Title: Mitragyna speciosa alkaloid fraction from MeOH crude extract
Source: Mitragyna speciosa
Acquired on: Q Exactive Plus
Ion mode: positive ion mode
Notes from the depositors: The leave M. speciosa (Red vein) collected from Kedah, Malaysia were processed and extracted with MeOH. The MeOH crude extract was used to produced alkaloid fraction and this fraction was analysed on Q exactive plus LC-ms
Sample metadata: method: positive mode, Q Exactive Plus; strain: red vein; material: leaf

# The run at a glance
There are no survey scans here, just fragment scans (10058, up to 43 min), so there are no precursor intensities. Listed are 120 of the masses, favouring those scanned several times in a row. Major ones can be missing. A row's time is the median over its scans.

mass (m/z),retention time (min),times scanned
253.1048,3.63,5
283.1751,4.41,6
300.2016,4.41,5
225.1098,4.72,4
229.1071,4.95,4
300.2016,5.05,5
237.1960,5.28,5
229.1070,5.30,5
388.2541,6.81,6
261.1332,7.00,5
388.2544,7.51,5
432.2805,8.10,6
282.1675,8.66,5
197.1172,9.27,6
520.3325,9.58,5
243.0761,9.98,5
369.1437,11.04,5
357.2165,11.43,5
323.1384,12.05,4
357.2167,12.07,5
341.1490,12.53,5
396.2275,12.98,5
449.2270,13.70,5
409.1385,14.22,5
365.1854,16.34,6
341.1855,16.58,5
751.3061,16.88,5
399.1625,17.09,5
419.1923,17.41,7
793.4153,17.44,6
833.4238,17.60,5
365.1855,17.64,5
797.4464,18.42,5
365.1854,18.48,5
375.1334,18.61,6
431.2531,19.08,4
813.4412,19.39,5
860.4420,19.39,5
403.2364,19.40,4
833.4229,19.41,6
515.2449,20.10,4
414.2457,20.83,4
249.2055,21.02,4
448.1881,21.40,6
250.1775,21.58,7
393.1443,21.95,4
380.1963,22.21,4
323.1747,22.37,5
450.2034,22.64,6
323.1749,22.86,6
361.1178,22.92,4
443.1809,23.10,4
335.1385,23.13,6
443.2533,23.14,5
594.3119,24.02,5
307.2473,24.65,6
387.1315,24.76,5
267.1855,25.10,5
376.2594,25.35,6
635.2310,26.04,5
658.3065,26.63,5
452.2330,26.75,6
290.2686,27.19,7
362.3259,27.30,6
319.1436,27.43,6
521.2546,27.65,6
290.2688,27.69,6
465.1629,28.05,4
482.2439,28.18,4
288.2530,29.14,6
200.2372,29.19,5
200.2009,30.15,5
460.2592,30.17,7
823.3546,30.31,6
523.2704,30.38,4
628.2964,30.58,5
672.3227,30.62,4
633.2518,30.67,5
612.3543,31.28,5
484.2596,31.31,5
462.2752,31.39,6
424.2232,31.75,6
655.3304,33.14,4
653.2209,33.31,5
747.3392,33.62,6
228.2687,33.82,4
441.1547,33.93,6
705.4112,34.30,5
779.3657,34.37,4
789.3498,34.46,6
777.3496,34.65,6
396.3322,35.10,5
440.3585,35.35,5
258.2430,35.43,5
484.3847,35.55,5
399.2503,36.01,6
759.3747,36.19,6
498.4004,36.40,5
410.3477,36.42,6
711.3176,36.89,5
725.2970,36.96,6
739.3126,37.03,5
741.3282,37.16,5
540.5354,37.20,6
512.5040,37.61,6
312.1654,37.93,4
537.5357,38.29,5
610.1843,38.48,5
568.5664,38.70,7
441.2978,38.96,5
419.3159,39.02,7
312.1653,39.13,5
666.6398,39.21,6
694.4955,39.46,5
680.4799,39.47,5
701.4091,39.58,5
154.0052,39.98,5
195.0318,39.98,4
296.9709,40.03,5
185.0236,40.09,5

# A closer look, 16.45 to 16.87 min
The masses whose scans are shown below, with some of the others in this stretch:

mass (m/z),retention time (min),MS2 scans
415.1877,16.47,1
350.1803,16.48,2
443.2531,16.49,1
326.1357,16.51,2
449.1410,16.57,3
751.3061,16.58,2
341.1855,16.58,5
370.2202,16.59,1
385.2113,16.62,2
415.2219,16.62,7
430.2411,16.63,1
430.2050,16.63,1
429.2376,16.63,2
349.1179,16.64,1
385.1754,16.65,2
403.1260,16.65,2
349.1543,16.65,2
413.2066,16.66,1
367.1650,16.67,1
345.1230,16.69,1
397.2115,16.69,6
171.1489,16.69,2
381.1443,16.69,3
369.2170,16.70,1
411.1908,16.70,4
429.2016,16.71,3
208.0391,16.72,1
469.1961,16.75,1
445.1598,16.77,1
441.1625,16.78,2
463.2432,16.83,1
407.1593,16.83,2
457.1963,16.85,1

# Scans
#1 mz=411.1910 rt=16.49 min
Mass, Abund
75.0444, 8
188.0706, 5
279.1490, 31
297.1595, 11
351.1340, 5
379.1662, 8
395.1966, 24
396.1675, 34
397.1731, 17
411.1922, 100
Likely formula C23H26N2O5 ([M+H]+, ion C23H27N2O5+). (p = 0.83).
Assigned peaks: 411.1922 = C23H27N2O5+ (precursor); 396.1675 = C22H24N2O5+•; 379.1662 = C22H23N2O4+ (loss of CH4O); 351.1340 = C20H19N2O4+ (loss of C3H8O); 297.1595 = C18H21N2O2+ (loss of C5H6O3); 279.1490 = C18H19N2O+ (loss of C5H8O4); 188.0706 = C11H10NO2+; 75.0444 = C3H7O2+
Chance of each structure for C23H26N2O5 [M+H]+: 0.24 COC(=O)C1=COC(C)C2CN3CC=c4c([nH]c5cc(OC)c(OC)cc45)=C3CC12; 0.76 something else

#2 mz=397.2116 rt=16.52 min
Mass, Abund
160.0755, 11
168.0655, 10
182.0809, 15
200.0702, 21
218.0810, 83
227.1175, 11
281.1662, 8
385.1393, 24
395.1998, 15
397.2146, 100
Ion formula probably C23H29N2O4+. Possibly formed in the source. (p = 0.89).
Assigned peaks: 397.2146 = C23H29N2O4+ (precursor); 281.1662 = C18H21N2O+ (loss of C5H8O3); 227.1175 = C14H15N2O+ (loss of C9H14O3); 218.0810 = C12H12NO3+ (loss of C11H17NO); 200.0702 = C12H10NO2+ (loss of C11H19NO2); 182.0809 = C9H12NO3+; 168.0655 = C8H10NO3+; 160.0755 = C10H10NO+

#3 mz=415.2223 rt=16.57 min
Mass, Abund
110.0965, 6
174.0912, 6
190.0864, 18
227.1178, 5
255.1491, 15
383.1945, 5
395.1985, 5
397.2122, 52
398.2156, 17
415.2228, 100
[M+H]+ of C23H30N2O5: 7-Hydroxymitragynine, CCC1CN2CCC3(O)C(=Nc4cccc(OC)c43)C2CC1C(=COC)C(=O)OC, or an isomer much like it. (p = 0.93).
Assigned peaks: 415.2228 = C23H31N2O5+ (precursor); 397.2122 = C23H29N2O4+ (loss of H2O); 383.1945 = C22H27N2O4+ (loss of CH4O); 255.1491 = C16H19N2O+ (loss of C7H12O4); 227.1178 = C14H15N2O+ (loss of C9H16O4); 190.0864 = C11H12NO2+; 174.0912 = C11H12NO+; 110.0965 = C7H12N+
Chance of each structure for C23H30N2O5 [M+H]+: 0.16 7-Hydroxymitragynine, CCC1CN2CCC3(O)C(=Nc4cccc(OC)c43)C2CC1C(=COC)C(=O)OC; 0.10 CCC1CN2CCC3C(=Nc4cccc(OC)c43)C2(O)CC1C(=COC)C(=O)OC; 0.03 C=CC1CN2CCC3(Nc4cccc(OC)c4C3O)C2CC1C(=COC)C(=O)OC (in silico); 0.71 something else

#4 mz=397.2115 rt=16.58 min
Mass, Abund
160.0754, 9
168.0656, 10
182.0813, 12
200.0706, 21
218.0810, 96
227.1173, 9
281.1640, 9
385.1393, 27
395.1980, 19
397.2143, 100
Likely formula C23H28N2O4 ([M+H]+, ion C23H29N2O4+). (p = 0.78).
Assigned peaks: 397.2143 = C23H29N2O4+ (precursor); 281.1640 = C18H21N2O+ (loss of C5H8O3); 227.1173 = C14H15N2O+ (loss of C9H14O3); 218.0810 = C12H12NO3+ (loss of C11H17NO); 200.0706 = C12H10NO2+ (loss of C11H19NO2); 182.0813 = C9H12NO3+; 168.0656 = C8H10NO3+; 160.0754 = C10H10NO+

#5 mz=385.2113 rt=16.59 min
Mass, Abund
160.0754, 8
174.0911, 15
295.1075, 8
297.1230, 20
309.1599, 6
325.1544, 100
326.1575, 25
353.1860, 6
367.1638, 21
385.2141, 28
The ion is C22H29N2O4+. (p = 0.95).
Assigned peaks: 385.2141 = C22H29N2O4+ (precursor); 353.1860 = C21H25N2O3+ (loss of CH4O); 325.1544 = C19H21N2O3+ (loss of C3H8O); 309.1599 = C19H21N2O2+ (loss of C3H8O2); 297.1230 = C17H17N2O3+ (loss of C5H12O); 174.0911 = C11H12NO+; 160.0754 = C10H10NO+

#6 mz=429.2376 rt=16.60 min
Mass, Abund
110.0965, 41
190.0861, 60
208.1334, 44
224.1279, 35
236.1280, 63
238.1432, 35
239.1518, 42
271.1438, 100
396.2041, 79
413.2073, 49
Fragments with one fitting formula: 110.0965 C7H12N+. Ranked ion formulas (unconfirmed): C24H33N2O5+ 0.29.

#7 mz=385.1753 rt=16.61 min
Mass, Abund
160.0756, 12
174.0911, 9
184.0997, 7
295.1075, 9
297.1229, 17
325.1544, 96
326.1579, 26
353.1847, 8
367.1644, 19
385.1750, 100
Likely formula C21H24N2O5 ([M+H]+, ion C21H25N2O5+). (p = 0.93).
Assigned peaks: 385.1750 = C21H25N2O5+ (precursor); 367.1644 = C21H23N2O4+ (loss of H2O); 325.1544 = C19H21N2O3+ (loss of C2H4O2); 297.1229 = C17H17N2O3+ (loss of C4H8O2); 295.1075 = C17H15N2O3+ (loss of C4H10O2); 174.0911 = C11H12NO+; 160.0756 = C10H10NO+

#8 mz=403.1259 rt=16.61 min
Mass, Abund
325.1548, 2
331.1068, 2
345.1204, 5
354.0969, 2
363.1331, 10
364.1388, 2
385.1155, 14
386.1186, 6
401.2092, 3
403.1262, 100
Likely formula C21H20N2O5 ([M+Na]+, ion C21H20N2NaO5+). (p = 0.90).
Assigned peaks: 403.1262 = C21H20N2NaO5+ (precursor); 385.1155 = C21H18N2NaO4+ (loss of H2O); 345.1204 = C19H18N2NaO3+ (loss of C2H2O2)

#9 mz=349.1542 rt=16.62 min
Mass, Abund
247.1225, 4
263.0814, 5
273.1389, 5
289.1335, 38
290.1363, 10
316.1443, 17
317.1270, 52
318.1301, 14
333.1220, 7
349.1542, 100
Likely formula C21H20N2O3 ([M+H]+, ion C21H21N2O3+). (p = 0.72).
Assigned peaks: 349.1542 = C21H21N2O3+ (precursor); 333.1220 = C20H17N2O3+ (loss of CH4); 317.1270 = C20H17N2O2+ (loss of CH4O); 289.1335 = C19H17N2O+ (loss of C2H4O2); 273.1389 = C19H17N2+ (loss of C2H4O3); 263.0814 = C16H11N2O2+ (loss of C5H10O); 247.1225 = C17H15N2+ (loss of C4H6O3)

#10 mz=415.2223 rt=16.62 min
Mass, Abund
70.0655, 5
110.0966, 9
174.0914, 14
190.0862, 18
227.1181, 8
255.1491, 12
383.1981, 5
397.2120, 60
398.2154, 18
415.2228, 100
[M+H]+ of C23H30N2O5: 7-Hydroxymitragynine, CCC1CN2CCC3(O)C(=Nc4cccc(OC)c43)C2CC1C(=COC)C(=O)OC, or an isomer much like it. (p = 0.93).
Assigned peaks: 415.2228 = C23H31N2O5+ (precursor); 397.2120 = C23H29N2O4+ (loss of H2O); 383.1981 = C22H27N2O4+ (loss of CH4O); 255.1491 = C16H19N2O+ (loss of C7H12O4); 227.1181 = C14H15N2O+ (loss of C9H16O4); 190.0862 = C11H12NO2+; 174.0914 = C11H12NO+; 110.0966 = C7H12N+; 70.0655 = C4H8N+
Chance of each structure for C23H30N2O5 [M+H]+: 0.16 7-Hydroxymitragynine, CCC1CN2CCC3(O)C(=Nc4cccc(OC)c43)C2CC1C(=COC)C(=O)OC; 0.10 CCC1CN2CCC3C(=Nc4cccc(OC)c43)C2(O)CC1C(=COC)C(=O)OC; 0.03 C=CC1CN2CCC3(Nc4cccc(OC)c4C3O)C2CC1C(=COC)C(=O)OC (in silico); 0.71 something else

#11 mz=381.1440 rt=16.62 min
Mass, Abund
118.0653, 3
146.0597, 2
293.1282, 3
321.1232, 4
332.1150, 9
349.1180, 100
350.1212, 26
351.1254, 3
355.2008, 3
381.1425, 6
Likely formula C21H20N2O5 ([M+H]+, ion C21H21N2O5+). (p = 0.86).
Assigned peaks: 381.1425 = C21H21N2O5+ (precursor); 349.1180 = C20H17N2O4+ (loss of CH4O)

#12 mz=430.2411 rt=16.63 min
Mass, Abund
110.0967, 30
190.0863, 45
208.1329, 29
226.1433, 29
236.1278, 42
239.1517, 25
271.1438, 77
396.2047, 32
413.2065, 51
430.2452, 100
Likely formula C24H32N2O5 ([M+H]+, ion C24H33N2O5+). The selected precursor is its M+1 isotope peak. (p = 0.76)

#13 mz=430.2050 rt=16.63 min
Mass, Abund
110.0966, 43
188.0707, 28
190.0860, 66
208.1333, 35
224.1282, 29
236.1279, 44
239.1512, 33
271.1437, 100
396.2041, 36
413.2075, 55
Likely formula C23H28N2O6 ([M+H]+, ion C23H29N2O6+). The selected precursor is its M+1 isotope peak. (p = 0.78)

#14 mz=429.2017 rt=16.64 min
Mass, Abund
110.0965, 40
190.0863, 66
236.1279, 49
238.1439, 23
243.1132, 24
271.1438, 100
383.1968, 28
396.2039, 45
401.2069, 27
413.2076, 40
Likely formula C23H28N2O6 ([M+H]+, ion C23H29N2O6+). (p = 0.94).
Assigned peaks: 401.2069 = C22H29N2O5+ (loss of CO); 383.1968 = C22H27N2O4+ (loss of CH2O2); 271.1438 = C16H19N2O2+ (loss of C7H10O4); 243.1132 = C14H15N2O2+ (loss of C9H14O4); 238.1439 = C13H20NO3+ (loss of C10H9NO3); 236.1279 = C13H18NO3+ (loss of C10H11NO3); 190.0863 = C11H12NO2+; 110.0965 = C7H12N+

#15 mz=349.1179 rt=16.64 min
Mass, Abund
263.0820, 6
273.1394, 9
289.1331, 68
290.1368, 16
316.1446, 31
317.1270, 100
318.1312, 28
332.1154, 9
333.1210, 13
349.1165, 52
Ion formula probably C20H17N2O4+.

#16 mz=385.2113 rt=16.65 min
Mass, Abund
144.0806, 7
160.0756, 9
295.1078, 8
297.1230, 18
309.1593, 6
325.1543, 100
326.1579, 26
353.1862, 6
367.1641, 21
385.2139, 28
The ion is C22H29N2O4+. (p = 0.95).
Assigned peaks: 385.2139 = C22H29N2O4+ (precursor); 353.1862 = C21H25N2O3+ (loss of CH4O); 325.1543 = C19H21N2O3+ (loss of C3H8O); 309.1593 = C19H21N2O2+ (loss of C3H8O2); 297.1230 = C17H17N2O3+ (loss of C5H12O); 160.0756 = C10H10NO+; 144.0806 = C10H10N+

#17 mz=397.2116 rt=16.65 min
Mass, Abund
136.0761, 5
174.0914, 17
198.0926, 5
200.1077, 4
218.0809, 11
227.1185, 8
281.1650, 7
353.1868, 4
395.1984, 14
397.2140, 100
Ion formula probably C23H29N2O4+. (p = 0.54).
Assigned peaks: 397.2140 = C23H29N2O4+ (precursor); 353.1868 = C21H25N2O3+ (loss of C2H4O); 281.1650 = C18H21N2O+ (loss of C5H8O3); 227.1185 = C14H15N2O+ (loss of C9H14O3); 218.0809 = C12H12NO3+ (loss of C11H17NO); 200.1077 = C13H14NO+ (loss of C10H15NO3); 198.0926 = C13H12NO+ (loss of C10H17NO3); 174.0914 = C11H12NO+; 136.0761 = C8H10NO+
Chance of each structure for C23H28N2O4 [M+H]+: 0.29 CC=C1CN2CCc3c([nH]c4cccc(OC)c34)C2CC1C(=COC)C(=O)OC; 0.10 Paynantheine, C=CC1CN2CCc3c([nH]c4cccc(OC)c34)C2CC1C(=COC)C(=O)OC; 0.04 CCC1CN2CCC3=c4c(OC)cccc4=NC3=C2CC1C(=COC)C(=O)OC; 0.57 something else

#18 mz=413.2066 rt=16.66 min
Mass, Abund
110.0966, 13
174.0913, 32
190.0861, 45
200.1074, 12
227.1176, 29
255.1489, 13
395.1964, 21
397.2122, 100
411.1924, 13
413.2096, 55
The ion is C23H29N2O5+. Possibly formed in the source. (p = 1.00).
Assigned peaks: 413.2096 = C23H29N2O5+ (precursor); 395.1964 = C23H27N2O4+ (loss of H2O); 255.1489 = C16H19N2O+ (loss of C7H10O4); 227.1176 = C14H15N2O+ (loss of C9H14O4); 200.1074 = C13H14NO+; 190.0861 = C11H12NO2+; 174.0913 = C11H12NO+; 110.0966 = C7H12N+

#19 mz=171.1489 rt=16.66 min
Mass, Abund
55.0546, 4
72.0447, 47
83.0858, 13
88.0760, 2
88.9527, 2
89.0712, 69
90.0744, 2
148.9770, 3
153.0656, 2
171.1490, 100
Likely formula C9H18N2O ([M+H]+, ion C9H19N2O+). (p = 0.89).
Assigned peaks: 171.1490 = C9H19N2O+ (precursor); 89.0712 = C3H9N2O+ (loss of C6H10); 83.0858 = C6H11+ (loss of C3H8N2O); 72.0447 = C3H6NO+ (loss of C6H13N); 55.0546 = C4H7+ (loss of C5H12N2O)
Chance of each structure for C9H18N2O [M+H]+: 0.14 3-Cyclohexyl-1,1-dimethylurea, CN(C)C(=O)NC1CCCCC1; 0.86 something else

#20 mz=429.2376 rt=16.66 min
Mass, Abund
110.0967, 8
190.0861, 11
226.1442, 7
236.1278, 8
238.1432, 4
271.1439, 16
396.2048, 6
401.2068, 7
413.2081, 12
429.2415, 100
Likely formula C24H32N2O5 ([M+H]+, ion C24H33N2O5+). (p = 0.86).
Assigned peaks: 429.2415 = C24H33N2O5+ (precursor); 413.2081 = C23H29N2O5+ (loss of CH4); 401.2068 = C22H29N2O5+ (loss of C2H4); 396.2048 = C23H28N2O4+•; 271.1439 = C16H19N2O2+ (loss of C8H14O3); 238.1432 = C13H20NO3+ (loss of C11H13NO2); 236.1278 = C13H18NO3+ (loss of C11H15NO2); 226.1442 = C12H20NO3+; 190.0861 = C11H12NO2+; 110.0967 = C7H12N+

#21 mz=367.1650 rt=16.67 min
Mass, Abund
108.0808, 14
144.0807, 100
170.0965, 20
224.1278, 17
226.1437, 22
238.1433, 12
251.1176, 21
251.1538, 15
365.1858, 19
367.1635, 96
Likely formula C21H22N2O4 ([M+H]+, ion C21H23N2O4+). (p = 0.90).
Assigned peaks: 367.1635 = C21H23N2O4+ (precursor); 251.1538 = C17H19N2+ (loss of C4H4O4); 251.1176 = C16H15N2O+ (loss of C5H8O3); 224.1278 = C12H18NO3+ (loss of C9H5NO); 170.0965 = C12H12N+ (loss of C9H11NO4); 144.0807 = C10H10N+; 108.0808 = C7H10N+

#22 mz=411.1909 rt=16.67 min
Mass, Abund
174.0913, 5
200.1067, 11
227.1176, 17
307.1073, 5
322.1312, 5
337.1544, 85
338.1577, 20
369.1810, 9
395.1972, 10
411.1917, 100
Ion formula probably C23H27N2O5+. (p = 0.66).
Assigned peaks: 411.1917 = C23H27N2O5+ (precursor); 369.1810 = C21H25N2O4+ (loss of C2H2O); 337.1544 = C20H21N2O3+ (loss of C3H6O2); 307.1073 = C18H15N2O3+ (loss of C5H12O2); 227.1176 = C14H15N2O+ (loss of C9H12O4); 200.1067 = C13H14NO+; 174.0913 = C11H12NO+

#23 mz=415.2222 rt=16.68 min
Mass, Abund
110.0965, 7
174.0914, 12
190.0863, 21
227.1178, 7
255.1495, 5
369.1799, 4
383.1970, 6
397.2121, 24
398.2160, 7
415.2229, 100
[M+H]+ of C23H30N2O5: 7-Hydroxymitragynine, CCC1CN2CCC3(O)C(=Nc4cccc(OC)c43)C2CC1C(=COC)C(=O)OC, or an isomer much like it. (p = 0.93).
Assigned peaks: 415.2229 = C23H31N2O5+ (precursor); 397.2121 = C23H29N2O4+ (loss of H2O); 383.1970 = C22H27N2O4+ (loss of CH4O); 369.1799 = C21H25N2O4+ (loss of C2H6O); 255.1495 = C16H19N2O+ (loss of C7H12O4); 227.1178 = C14H15N2O+ (loss of C9H16O4); 190.0863 = C11H12NO2+; 174.0914 = C11H12NO+; 110.0965 = C7H12N+
Chance of each structure for C23H30N2O5 [M+H]+: 0.16 7-Hydroxymitragynine, CCC1CN2CCC3(O)C(=Nc4cccc(OC)c43)C2CC1C(=COC)C(=O)OC; 0.10 CCC1CN2CCC3C(=Nc4cccc(OC)c43)C2(O)CC1C(=COC)C(=O)OC; 0.03 C=CC1CN2CCC3(Nc4cccc(OC)c4C3O)C2CC1C(=COC)C(=O)OC (in silico); 0.71 something else

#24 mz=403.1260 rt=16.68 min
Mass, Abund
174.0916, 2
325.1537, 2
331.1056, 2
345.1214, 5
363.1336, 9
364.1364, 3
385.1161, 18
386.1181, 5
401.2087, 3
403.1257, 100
Likely formula C21H20N2O5 ([M+Na]+, ion C21H20N2NaO5+). (p = 0.92).
Assigned peaks: 403.1257 = C21H20N2NaO5+ (precursor); 385.1161 = C21H18N2NaO4+ (loss of H2O); 345.1214 = C19H18N2NaO3+ (loss of C2H2O2); 331.1056 = C18H16N2NaO3+ (loss of C3H4O2); 174.0916 = C11H12NO+

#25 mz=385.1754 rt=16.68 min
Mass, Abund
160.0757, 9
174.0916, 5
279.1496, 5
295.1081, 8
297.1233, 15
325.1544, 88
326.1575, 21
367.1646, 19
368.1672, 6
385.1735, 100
Likely formula C21H24N2O5 ([M+H]+, ion C21H25N2O5+). (p = 0.94).
Assigned peaks: 385.1735 = C21H25N2O5+ (precursor); 367.1646 = C21H23N2O4+ (loss of H2O); 325.1544 = C19H21N2O3+ (loss of C2H4O2); 297.1233 = C17H17N2O3+ (loss of C4H8O2); 295.1081 = C17H15N2O3+ (loss of C4H10O2); 279.1496 = C18H19N2O+ (loss of C3H6O4); 174.0916 = C11H12NO+; 160.0757 = C10H10NO+

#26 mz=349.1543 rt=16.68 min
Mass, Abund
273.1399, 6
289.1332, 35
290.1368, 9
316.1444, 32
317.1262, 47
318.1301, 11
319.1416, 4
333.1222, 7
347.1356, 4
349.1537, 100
Likely formula C21H20N2O3 ([M+H]+, ion C21H21N2O3+).

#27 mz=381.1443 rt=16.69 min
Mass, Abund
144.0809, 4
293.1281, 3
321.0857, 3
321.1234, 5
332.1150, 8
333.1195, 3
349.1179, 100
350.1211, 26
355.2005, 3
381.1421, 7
Likely formula C21H20N2O5 ([M+H]+, ion C21H21N2O5+). (p = 0.86).
Assigned peaks: 381.1421 = C21H21N2O5+ (precursor); 349.1179 = C20H17N2O4+ (loss of CH4O); 321.1234 = C19H17N2O3+ (loss of C2H4O2); 144.0809 = C10H10N+

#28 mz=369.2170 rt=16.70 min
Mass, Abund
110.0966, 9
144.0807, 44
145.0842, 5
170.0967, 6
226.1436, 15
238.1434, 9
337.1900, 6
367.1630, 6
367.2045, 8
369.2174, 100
Tentative: Hirsutine (C22H28N2O3, [M+H]+), CCC1CN2CCc3c([nH]c4ccccc34)C2CC1C(=COC)C(=O)OC, or a close isomer.
Assigned peaks: 369.2174 = C22H29N2O3+ (precursor); 337.1900 = C21H25N2O2+ (loss of CH4O); 238.1434 = C13H20NO3+ (loss of C9H9N); 226.1436 = C12H20NO3+ (loss of C10H9N); 170.0967 = C12H12N+ (loss of C10H17NO3); 144.0807 = C10H10N+; 110.0966 = C7H12N+

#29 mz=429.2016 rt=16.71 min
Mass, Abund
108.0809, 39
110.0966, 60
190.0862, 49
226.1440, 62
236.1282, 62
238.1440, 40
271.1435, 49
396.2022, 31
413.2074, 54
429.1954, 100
Likely formula C23H28N2O6 ([M+H]+, ion C23H29N2O6+). (p = 0.94).
Assigned peaks: 271.1435 = C16H19N2O2+ (loss of C7H10O4); 238.1440 = C13H20NO3+ (loss of C10H9NO3); 236.1282 = C13H18NO3+ (loss of C10H11NO3); 226.1440 = C12H20NO3+; 190.0862 = C11H12NO2+; 110.0966 = C7H12N+; 108.0809 = C7H10N+

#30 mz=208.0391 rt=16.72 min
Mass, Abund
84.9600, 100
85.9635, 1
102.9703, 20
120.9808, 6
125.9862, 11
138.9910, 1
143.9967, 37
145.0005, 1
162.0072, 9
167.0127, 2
Probably not a sample metabolite as such: calcium adduct ion, CaC7H10N3O2+. (p = 0.80)

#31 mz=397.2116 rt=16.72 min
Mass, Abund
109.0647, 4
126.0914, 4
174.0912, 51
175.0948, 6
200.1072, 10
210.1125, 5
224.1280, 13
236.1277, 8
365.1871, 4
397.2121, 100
[M+H]+ of C23H28N2O4; a weak lead is Paynantheine, C=CC1CN2CCc3c([nH]c4cccc(OC)c34)C2CC1C(=COC)C(=O)OC or something close to it. (p = 0.51). Likely class: Corynanthean-type alkaloids.
Assigned peaks: 397.2121 = C23H29N2O4+ (precursor); 365.1871 = C22H25N2O3+ (loss of CH4O); 236.1277 = C13H18NO3+ (loss of C10H11NO); 224.1280 = C12H18NO3+ (loss of C11H11NO); 210.1125 = C11H16NO3+ (loss of C12H13NO); 200.1072 = C13H14NO+ (loss of C10H15NO3); 174.0912 = C11H12NO+; 126.0914 = C7H12NO+; 109.0647 = C7H9O+
Chance of each structure for C23H28N2O4 [M+H]+: 0.33 Paynantheine, C=CC1CN2CCc3c([nH]c4cccc(OC)c34)C2CC1C(=COC)C(=O)OC; 0.67 something else

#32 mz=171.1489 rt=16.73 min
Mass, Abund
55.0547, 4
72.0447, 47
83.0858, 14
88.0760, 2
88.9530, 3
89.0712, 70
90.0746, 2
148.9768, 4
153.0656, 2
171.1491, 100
Likely formula C9H18N2O ([M+H]+, ion C9H19N2O+). (p = 0.90).
Assigned peaks: 171.1491 = C9H19N2O+ (precursor); 89.0712 = C3H9N2O+ (loss of C6H10); 83.0858 = C6H11+ (loss of C3H8N2O); 72.0447 = C3H6NO+ (loss of C6H13N); 55.0547 = C4H7+ (loss of C5H12N2O)
Chance of each structure for C9H18N2O [M+H]+: 0.14 3-Cyclohexyl-1,1-dimethylurea, CN(C)C(=O)NC1CCCCC1; 0.86 something else

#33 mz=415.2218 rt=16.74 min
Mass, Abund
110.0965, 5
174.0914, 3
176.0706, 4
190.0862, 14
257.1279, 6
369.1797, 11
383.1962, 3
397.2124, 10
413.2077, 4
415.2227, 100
[M+H]+ of C23H30N2O5; probably 7-Hydroxymitragynine, CCC1CN2CCC3(O)C(=Nc4cccc(OC)c43)C2CC1C(=COC)C(=O)OC or a near isomer. (p = 0.89).
Assigned peaks: 415.2227 = C23H31N2O5+ (precursor); 397.2124 = C23H29N2O4+ (loss of H2O); 383.1962 = C22H27N2O4+ (loss of CH4O); 369.1797 = C21H25N2O4+ (loss of C2H6O); 257.1279 = C15H17N2O2+ (loss of C8H14O3); 190.0862 = C11H12NO2+; 176.0706 = C10H10NO2+; 174.0914 = C11H12NO+; 110.0965 = C7H12N+
Chance of each structure for C23H30N2O5 [M+H]+: 0.16 7-Hydroxymitragynine, CCC1CN2CCC3(O)C(=Nc4cccc(OC)c43)C2CC1C(=COC)C(=O)OC; 0.10 CCC1CN2CCC3C(=Nc4cccc(OC)c43)C2(O)CC1C(=COC)C(=O)OC; 0.03 C=CC1CN2CCC3(Nc4cccc(OC)c4C3O)C2CC1C(=COC)C(=O)OC (in silico); 0.71 something else

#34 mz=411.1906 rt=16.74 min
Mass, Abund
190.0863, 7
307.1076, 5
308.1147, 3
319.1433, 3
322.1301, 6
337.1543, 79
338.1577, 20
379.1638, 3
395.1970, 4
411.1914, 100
Ion formula probably C23H27N2O5+. (p = 0.66).
Assigned peaks: 411.1914 = C23H27N2O5+ (precursor); 337.1543 = C20H21N2O3+ (loss of C3H6O2); 319.1433 = C20H19N2O2+ (loss of C3H8O3); 307.1076 = C18H15N2O3+ (loss of C5H12O2); 190.0863 = C11H12NO2+

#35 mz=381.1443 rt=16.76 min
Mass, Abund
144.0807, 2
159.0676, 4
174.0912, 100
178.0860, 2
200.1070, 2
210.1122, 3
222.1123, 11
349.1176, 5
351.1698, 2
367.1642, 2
Ion formula probably C21H21N2O5+. (p = 0.68).
Assigned peaks: 349.1176 = C20H17N2O4+ (loss of CH4O); 222.1123 = C12H16NO3+ (loss of C9H5NO2); 174.0912 = C11H12NO+

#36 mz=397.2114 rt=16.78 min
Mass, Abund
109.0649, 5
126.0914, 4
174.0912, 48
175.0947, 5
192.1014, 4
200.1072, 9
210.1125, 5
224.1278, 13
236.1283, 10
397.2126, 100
[M+H]+ of C23H28N2O4; a weak lead is Paynantheine, C=CC1CN2CCc3c([nH]c4cccc(OC)c34)C2CC1C(=COC)C(=O)OC or something close to it. (p = 0.51). Likely class: Corynanthean-type alkaloids.
Assigned peaks: 397.2126 = C23H29N2O4+ (precursor); 236.1283 = C13H18NO3+ (loss of C10H11NO); 224.1278 = C12H18NO3+ (loss of C11H11NO); 210.1125 = C11H16NO3+ (loss of C12H13NO); 200.1072 = C13H14NO+ (loss of C10H15NO3); 192.1014 = C11H14NO2+; 174.0912 = C11H12NO+; 126.0914 = C7H12NO+; 109.0649 = C7H9O+
Chance of each structure for C23H28N2O4 [M+H]+: 0.33 Paynantheine, C=CC1CN2CCc3c([nH]c4cccc(OC)c34)C2CC1C(=COC)C(=O)OC; 0.67 something else

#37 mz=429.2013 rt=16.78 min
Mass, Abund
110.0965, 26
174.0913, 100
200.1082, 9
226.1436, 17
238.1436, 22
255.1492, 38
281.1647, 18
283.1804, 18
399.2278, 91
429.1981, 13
Ion formula probably C23H29N2O6+. (p = 0.66).
Assigned peaks: 429.1981 = C23H29N2O6+ (precursor); 283.1804 = C18H23N2O+ (loss of C5H6O5); 281.1647 = C18H21N2O+ (loss of C5H8O5); 255.1492 = C16H19N2O+ (loss of C7H10O5); 238.1436 = C13H20NO3+ (loss of C10H9NO3); 226.1436 = C12H20NO3+; 200.1082 = C13H14NO+; 174.0913 = C11H12NO+; 110.0965 = C7H12N+

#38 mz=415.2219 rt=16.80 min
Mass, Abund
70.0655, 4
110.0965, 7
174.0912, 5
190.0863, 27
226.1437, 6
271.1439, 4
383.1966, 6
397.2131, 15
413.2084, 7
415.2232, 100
Tentative: 7-Hydroxymitragynine (C23H30N2O5, [M+H]+), O(C)C=C(C(=O)OC)C1CC2C3=Nc4cccc(OC)c4C3(O)CCN2CC1CC, or a close isomer. Belongs to Alkaloids and derivatives / Corynanthean-type alkaloids.
Assigned peaks: 415.2232 = C23H31N2O5+ (precursor); 397.2131 = C23H29N2O4+ (loss of H2O); 271.1439 = C16H19N2O2+ (loss of C7H12O3); 226.1437 = C12H20NO3+ (loss of C11H11NO2); 190.0863 = C11H12NO2+; 174.0912 = C11H12NO+; 110.0965 = C7H12N+

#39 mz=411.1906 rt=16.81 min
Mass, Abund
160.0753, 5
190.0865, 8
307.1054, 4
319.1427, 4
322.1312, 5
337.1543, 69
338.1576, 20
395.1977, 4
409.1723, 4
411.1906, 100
Ion formula probably C23H27N2O5+. (p = 0.66).
Assigned peaks: 411.1906 = C23H27N2O5+ (precursor); 337.1543 = C20H21N2O3+ (loss of C3H6O2); 319.1427 = C20H19N2O2+ (loss of C3H8O3); 190.0865 = C11H12NO2+; 160.0753 = C10H10NO+

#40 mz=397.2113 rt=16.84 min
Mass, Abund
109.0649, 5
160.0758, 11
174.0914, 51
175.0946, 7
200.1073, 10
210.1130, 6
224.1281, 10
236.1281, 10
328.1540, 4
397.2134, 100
[M+H]+ of C23H28N2O4; a weak lead is Paynantheine, C=CC1CN2CCc3c([nH]c4cccc(OC)c34)C2CC1C(=COC)C(=O)OC or something close to it. (p = 0.51). Likely class: Corynanthean-type alkaloids.
Assigned peaks: 397.2134 = C23H29N2O4+ (precursor); 328.1540 = C19H22NO4+ (loss of C4H7N); 236.1281 = C13H18NO3+ (loss of C10H11NO); 224.1281 = C12H18NO3+ (loss of C11H11NO); 210.1130 = C11H16NO3+ (loss of C12H13NO); 200.1073 = C13H14NO+ (loss of C10H15NO3); 174.0914 = C11H12NO+; 160.0758 = C10H10NO+; 109.0649 = C7H9O+
Chance of each structure for C23H28N2O4 [M+H]+: 0.33 Paynantheine, C=CC1CN2CCc3c([nH]c4cccc(OC)c34)C2CC1C(=COC)C(=O)OC; 0.67 something else

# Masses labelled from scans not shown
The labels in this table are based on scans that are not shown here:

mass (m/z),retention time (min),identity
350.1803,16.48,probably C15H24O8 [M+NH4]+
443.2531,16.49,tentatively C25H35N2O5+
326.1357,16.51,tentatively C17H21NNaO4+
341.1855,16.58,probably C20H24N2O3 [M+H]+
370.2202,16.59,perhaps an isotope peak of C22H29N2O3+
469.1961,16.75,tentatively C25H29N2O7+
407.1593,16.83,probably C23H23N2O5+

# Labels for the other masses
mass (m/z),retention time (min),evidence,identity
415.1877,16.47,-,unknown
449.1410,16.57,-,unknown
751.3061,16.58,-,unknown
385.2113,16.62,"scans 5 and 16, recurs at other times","C22H29N2O4+ (perhaps background, or a peak's tail)"
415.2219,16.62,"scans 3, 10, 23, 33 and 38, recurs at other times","7-Hydroxymitragynine or an isomer, C23H30N2O5 [M+H]+ (perhaps background, or a peak's tail)"
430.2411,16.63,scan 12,perhaps an isotope peak of C24H33N2O5+
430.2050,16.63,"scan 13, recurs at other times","perhaps an isotope peak of C23H29N2O6+ (perhaps background, or a peak's tail)"
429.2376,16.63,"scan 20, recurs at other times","probably C24H32N2O5 [M+H]+ (perhaps background, or a peak's tail)"
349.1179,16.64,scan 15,tentatively C20H17N2O4+
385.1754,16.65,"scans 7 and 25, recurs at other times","probably C21H24N2O5 [M+H]+ (perhaps background, or a peak's tail)"
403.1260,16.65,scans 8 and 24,probably C21H20N2O5 [M+Na]+
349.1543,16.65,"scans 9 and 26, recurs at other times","probably C21H20N2O3 [M+H]+ (perhaps background, or a peak's tail)"
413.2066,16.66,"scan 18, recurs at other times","C23H29N2O5+ (perhaps background, or a peak's tail)"
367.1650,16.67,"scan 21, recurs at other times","probably C21H22N2O4 [M+H]+ (perhaps background, or a peak's tail)"
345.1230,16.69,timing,probably [M+H-2H2O]+ of the molecule that gives 403.1260 (C21H20N2O5)
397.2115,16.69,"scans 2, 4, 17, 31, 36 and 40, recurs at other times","tentatively Paynantheine or an isomer, C23H28N2O4 [M+H]+ (perhaps background, or a peak's tail)"
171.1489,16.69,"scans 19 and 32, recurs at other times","probably C9H18N2O [M+H]+ (perhaps background, or a peak's tail)"
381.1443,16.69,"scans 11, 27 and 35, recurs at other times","probably C21H20N2O5 [M+H]+ (perhaps background, or a peak's tail)"
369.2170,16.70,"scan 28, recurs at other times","tentatively Hirsutine or an isomer, C22H28N2O3 [M+H]+ (perhaps background, or a peak's tail)"
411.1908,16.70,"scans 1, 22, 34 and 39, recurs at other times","probably C23H26N2O5 [M+H]+ (perhaps background, or a peak's tail)"
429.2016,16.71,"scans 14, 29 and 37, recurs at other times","probably C23H28N2O6 [M+H]+ (perhaps background, or a peak's tail)"
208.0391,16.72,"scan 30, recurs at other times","probably a calcium adduct ion (perhaps background, or a peak's tail)"
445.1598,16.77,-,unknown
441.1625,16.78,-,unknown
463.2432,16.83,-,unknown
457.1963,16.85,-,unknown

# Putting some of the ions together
- At 16.65 min, 2 masses probably come from one molecule, C21H20N2O5: 403.1260 [M+Na]+ and 345.1230 [M+H-2H2O]+.